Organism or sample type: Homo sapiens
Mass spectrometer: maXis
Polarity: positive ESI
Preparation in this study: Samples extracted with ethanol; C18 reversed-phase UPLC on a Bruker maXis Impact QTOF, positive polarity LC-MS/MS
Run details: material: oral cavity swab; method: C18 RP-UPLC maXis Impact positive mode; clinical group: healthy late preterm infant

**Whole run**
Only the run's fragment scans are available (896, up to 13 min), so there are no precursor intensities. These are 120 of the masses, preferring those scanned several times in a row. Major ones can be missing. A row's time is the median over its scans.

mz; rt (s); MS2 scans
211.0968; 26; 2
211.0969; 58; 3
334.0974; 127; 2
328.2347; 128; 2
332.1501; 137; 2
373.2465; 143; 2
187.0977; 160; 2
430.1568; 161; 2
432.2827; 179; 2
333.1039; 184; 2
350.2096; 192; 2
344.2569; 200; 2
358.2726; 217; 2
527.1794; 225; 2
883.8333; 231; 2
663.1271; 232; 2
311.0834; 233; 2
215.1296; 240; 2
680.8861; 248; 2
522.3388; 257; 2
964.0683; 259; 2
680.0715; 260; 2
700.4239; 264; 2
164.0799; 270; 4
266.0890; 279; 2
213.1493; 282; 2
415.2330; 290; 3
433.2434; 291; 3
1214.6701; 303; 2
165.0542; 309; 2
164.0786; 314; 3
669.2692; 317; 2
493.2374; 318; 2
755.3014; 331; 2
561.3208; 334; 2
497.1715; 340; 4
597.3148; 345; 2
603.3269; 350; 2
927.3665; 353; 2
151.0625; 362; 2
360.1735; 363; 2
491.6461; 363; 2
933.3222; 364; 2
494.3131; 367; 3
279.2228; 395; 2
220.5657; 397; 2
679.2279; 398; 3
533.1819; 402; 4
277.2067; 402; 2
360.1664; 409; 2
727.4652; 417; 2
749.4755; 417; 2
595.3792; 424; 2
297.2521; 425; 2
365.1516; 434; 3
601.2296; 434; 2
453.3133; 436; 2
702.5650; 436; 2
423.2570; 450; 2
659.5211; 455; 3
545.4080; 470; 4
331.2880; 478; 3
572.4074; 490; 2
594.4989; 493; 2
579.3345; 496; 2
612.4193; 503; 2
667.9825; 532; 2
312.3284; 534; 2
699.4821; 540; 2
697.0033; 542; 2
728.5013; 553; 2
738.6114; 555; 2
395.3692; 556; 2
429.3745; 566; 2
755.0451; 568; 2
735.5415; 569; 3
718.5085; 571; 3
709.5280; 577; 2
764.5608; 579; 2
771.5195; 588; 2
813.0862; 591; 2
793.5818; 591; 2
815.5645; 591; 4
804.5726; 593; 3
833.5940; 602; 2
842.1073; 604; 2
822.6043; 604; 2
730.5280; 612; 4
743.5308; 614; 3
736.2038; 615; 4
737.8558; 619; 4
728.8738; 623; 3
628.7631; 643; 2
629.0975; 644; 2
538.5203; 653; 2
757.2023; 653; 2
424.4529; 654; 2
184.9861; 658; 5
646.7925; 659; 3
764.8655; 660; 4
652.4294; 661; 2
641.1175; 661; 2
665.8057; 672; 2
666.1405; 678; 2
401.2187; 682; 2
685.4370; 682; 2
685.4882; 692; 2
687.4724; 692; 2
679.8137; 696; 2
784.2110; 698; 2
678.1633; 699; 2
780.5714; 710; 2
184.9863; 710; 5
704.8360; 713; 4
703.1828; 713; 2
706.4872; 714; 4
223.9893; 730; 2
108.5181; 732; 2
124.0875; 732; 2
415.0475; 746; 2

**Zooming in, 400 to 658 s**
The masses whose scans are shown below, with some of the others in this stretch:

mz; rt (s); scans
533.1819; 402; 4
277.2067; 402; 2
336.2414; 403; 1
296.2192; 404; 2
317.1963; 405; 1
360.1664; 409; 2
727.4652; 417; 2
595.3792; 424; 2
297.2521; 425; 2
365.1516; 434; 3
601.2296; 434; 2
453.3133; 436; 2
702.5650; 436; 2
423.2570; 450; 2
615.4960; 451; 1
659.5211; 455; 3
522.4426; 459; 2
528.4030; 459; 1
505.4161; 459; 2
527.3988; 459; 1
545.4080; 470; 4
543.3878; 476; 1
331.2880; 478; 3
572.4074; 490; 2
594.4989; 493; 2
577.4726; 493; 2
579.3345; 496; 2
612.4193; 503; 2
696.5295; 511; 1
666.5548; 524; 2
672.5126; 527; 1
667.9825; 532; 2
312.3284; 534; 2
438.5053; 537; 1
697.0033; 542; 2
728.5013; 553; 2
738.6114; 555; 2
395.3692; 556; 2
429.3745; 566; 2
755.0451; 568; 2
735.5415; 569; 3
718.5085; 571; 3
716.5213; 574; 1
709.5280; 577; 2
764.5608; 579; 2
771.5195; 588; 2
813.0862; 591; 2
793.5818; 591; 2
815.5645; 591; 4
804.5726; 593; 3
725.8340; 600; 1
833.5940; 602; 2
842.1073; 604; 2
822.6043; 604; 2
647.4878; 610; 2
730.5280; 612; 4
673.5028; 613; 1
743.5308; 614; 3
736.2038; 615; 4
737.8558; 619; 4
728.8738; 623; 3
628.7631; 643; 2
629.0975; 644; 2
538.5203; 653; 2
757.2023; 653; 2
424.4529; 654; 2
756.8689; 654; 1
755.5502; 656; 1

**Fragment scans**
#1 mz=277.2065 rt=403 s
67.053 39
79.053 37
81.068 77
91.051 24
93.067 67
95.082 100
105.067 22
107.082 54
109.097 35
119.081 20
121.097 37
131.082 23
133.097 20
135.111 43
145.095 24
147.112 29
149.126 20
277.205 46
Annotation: No confident match or formula.

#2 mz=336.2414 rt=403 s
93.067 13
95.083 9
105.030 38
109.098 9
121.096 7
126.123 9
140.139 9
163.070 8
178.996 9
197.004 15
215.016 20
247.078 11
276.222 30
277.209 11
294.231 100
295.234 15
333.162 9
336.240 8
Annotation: Precursor loses C2H2O to 294.231, C2H4O2 to 276.222.

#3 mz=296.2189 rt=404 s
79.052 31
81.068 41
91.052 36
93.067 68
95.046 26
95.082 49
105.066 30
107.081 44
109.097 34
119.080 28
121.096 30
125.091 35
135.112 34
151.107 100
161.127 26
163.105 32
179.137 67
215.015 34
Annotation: Composition C17H30NO3+; not identified further. Much of the strong signal is not assigned to this ion.

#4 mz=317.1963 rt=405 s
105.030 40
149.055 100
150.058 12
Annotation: Tentative composition C16H29O6+. Possibly formed in the source. Much of the strong signal is not assigned to this ion.

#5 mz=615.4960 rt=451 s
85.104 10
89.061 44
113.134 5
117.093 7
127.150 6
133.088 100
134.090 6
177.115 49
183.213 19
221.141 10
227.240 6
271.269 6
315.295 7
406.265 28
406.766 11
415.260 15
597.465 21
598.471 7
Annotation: Ranked ion formulas (unconfirmed): C34H67N2O7+ 0.32. Low-mass fragments fit 127.150 C9H19+, 113.134 C8H17+, 89.061 C4H9O2+.

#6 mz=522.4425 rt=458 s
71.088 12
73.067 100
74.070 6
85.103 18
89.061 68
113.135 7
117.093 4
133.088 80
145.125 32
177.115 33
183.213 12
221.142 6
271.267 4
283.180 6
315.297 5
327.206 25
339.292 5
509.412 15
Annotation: Low-mass fragments fit 145.125 C8H17O2+, 113.135 C8H17+, 89.061 C4H9O2+, 85.103 C6H13+.

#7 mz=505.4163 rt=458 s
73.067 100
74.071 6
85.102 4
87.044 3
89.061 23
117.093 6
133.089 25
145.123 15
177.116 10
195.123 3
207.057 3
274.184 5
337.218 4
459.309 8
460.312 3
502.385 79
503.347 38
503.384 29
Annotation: Low-mass fragments fit 117.093 C6H13O2+, 89.061 C4H9O2+.

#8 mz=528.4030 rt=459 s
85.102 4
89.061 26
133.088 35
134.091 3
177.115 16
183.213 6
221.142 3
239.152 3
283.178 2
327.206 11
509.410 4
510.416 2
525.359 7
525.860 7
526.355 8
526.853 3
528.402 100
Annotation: Low-mass fragments fit 89.061 C4H9O2+, 85.102 C6H13+.

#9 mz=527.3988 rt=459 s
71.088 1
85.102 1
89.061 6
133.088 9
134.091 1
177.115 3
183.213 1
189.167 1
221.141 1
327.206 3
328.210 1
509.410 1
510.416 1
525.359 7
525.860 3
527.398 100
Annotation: Low-mass fragments fit 89.061 C4H9O2+, 85.102 C6H13+.

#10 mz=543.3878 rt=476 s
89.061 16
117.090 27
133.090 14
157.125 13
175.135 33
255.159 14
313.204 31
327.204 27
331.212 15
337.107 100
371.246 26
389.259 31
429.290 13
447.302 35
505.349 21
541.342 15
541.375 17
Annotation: Low-mass fragments fit 157.125 C9H17O2+, 89.061 C4H9O2+.

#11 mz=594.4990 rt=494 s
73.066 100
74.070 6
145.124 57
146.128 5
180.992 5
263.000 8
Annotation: Likely formula C32H64O8 ([M+NH4]+, ion C32H68NO8+).
Chance of each structure for C32H64O8 [M+NH4]+:
0.49 1,6,11,16,21,26,31,36-octaoxacyclotetracontane, C1CCOCCCCOCCCCOCCCCOCCCCOCCCCOCCCCOCCCCOC1
0.51 none of these
Peaks:
m/z 145.124 C8H17O2+
m/z 73.066 C4H9O+

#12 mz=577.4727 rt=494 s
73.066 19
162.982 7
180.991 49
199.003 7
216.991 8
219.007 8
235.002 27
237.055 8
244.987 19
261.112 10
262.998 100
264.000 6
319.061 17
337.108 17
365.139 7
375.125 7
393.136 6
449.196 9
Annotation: Tentative composition C32H65O8+. Another ion of the same compound would help confirm this.

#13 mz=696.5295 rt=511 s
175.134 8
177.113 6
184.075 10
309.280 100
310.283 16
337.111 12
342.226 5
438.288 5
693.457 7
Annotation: Tentatively CCCCCCCCC=CCCCCCCCC(=O)OCCOCCOCCOCCOCCOCCOCCOCCOCCO or a related isomer (C36H70O11, [M+NH4]+).
Peaks:
m/z 309.280 C20H37O2+
m/z 184.075 C12H10NO+
m/z 177.113 C8H17O4+
m/z 175.134 C9H19O3+

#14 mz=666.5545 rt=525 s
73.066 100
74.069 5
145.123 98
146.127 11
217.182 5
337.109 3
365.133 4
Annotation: Ranked ion formulas (unconfirmed): C36H76NO9+ 0.40.

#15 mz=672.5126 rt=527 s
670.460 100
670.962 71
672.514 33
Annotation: Tentative composition C37H72N2O6P+. What was isolated is the M+1 isotope of that ion.

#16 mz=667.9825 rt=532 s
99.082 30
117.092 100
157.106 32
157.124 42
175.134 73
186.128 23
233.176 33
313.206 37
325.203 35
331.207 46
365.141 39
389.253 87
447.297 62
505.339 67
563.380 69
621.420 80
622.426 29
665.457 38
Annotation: Low-mass fragments fit 99.082 C6H11O+.

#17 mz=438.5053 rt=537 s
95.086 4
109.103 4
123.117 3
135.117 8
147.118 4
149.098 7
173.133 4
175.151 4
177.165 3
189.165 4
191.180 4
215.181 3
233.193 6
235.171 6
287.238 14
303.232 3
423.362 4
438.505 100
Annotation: Low-mass fragments fit 109.103 C8H13+.

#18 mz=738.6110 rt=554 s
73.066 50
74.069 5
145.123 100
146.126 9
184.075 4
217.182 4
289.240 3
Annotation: Ranked ion formulas (unconfirmed): C40H84NO10+ 0.26.

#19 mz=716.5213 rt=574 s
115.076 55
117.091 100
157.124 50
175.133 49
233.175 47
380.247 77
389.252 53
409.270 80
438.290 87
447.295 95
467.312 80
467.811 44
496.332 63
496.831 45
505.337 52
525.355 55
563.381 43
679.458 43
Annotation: A weak lead: PE 34:2, C39H74NO8P, [M+H]+. A better scan would help confirm this.
Peaks:
m/z 525.355 C26H54O8P+
m/z 467.312 C23H48O7P+
m/z 409.270 C20H42O6P+
m/z 233.175 C12H25O4+
m/z 175.133 C9H19O3+
m/z 157.124 C9H17O2+
m/z 117.091 C6H13O2+
m/z 115.076 C6H11O2+

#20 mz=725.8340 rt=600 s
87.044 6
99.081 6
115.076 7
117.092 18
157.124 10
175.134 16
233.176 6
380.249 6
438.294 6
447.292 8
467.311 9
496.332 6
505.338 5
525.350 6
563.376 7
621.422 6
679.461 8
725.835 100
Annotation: Low-mass fragments fit 87.044 C4H7O2+.

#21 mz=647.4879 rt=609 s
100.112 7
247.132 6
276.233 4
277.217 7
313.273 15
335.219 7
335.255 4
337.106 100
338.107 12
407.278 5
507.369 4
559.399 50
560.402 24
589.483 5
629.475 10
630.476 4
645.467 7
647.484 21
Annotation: Precursor loses H2O to 629.475. Low-mass fragments fit 100.112 C6H14N+.

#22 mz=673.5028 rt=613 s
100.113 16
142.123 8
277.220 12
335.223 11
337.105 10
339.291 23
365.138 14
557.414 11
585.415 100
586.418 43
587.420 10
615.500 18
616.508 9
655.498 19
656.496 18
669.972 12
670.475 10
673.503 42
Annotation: Precursor loses H2O to 655.498. Low-mass fragments fit 100.113 C6H14N+.

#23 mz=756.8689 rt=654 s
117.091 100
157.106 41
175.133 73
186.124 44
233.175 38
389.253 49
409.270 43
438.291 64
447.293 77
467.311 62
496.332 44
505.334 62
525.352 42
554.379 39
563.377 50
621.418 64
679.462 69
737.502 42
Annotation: Not annotated.

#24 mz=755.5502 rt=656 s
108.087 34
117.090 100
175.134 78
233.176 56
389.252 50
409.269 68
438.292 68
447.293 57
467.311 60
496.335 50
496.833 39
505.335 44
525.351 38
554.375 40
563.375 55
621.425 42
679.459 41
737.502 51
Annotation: No confident match or formula.

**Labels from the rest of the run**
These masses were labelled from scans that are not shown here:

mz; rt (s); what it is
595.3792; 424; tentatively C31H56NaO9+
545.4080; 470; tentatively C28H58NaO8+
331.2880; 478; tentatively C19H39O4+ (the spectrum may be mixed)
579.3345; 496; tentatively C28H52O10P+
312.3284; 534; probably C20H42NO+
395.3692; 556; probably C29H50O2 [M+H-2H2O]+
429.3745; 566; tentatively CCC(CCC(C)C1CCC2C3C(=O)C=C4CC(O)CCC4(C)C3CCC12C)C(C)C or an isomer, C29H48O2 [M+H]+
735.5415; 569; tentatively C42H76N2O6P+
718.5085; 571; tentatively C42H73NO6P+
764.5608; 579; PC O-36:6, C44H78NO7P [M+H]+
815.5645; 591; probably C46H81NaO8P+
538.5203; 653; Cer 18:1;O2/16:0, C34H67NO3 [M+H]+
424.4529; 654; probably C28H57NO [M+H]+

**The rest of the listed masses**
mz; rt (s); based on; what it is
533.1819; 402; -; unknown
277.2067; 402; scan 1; unknown
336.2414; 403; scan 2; unknown
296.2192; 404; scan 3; probably C17H30NO3+ (the spectrum may be mixed)
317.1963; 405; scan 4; tentatively C16H29O6+ (the spectrum may be mixed)
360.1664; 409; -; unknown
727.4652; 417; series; likely an ethoxylated polymer, in a series 44.026 Da apart in neutral mass
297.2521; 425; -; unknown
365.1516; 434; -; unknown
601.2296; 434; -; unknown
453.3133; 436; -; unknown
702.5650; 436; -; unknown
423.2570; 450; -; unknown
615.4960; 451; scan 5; unknown
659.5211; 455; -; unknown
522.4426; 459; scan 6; unknown
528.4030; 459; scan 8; unknown
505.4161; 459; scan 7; unknown
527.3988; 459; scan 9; unknown
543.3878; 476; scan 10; unknown
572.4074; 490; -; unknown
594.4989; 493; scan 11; probably C32H64O8 [M+NH4]+
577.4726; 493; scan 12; tentatively C32H65O8+
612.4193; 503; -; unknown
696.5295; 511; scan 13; tentatively CCCCCCCCC=CCCCCCCCC(=O)OCCOCCOCCOCCOCCOCCOCCOCCOCCO or an isomer, C36H70O11 [M+NH4]+, usually a lab contaminant
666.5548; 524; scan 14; unknown
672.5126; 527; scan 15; perhaps an isotope peak of C37H72N2O6P+
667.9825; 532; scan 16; unknown
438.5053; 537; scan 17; unknown
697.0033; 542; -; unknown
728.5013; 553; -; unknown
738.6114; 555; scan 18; unknown
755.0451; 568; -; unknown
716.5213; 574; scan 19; tentatively PE 34:2, C39H74NO8P [M+H]+
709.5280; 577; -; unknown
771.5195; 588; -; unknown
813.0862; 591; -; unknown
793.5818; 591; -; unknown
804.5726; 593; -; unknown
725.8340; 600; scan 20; unknown
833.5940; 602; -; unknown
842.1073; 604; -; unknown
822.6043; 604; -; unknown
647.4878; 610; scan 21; unknown
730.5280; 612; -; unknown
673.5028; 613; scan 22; unknown
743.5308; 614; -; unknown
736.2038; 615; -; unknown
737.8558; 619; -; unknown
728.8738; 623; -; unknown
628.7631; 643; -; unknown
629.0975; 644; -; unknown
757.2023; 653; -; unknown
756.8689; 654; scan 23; unknown
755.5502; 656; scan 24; unknown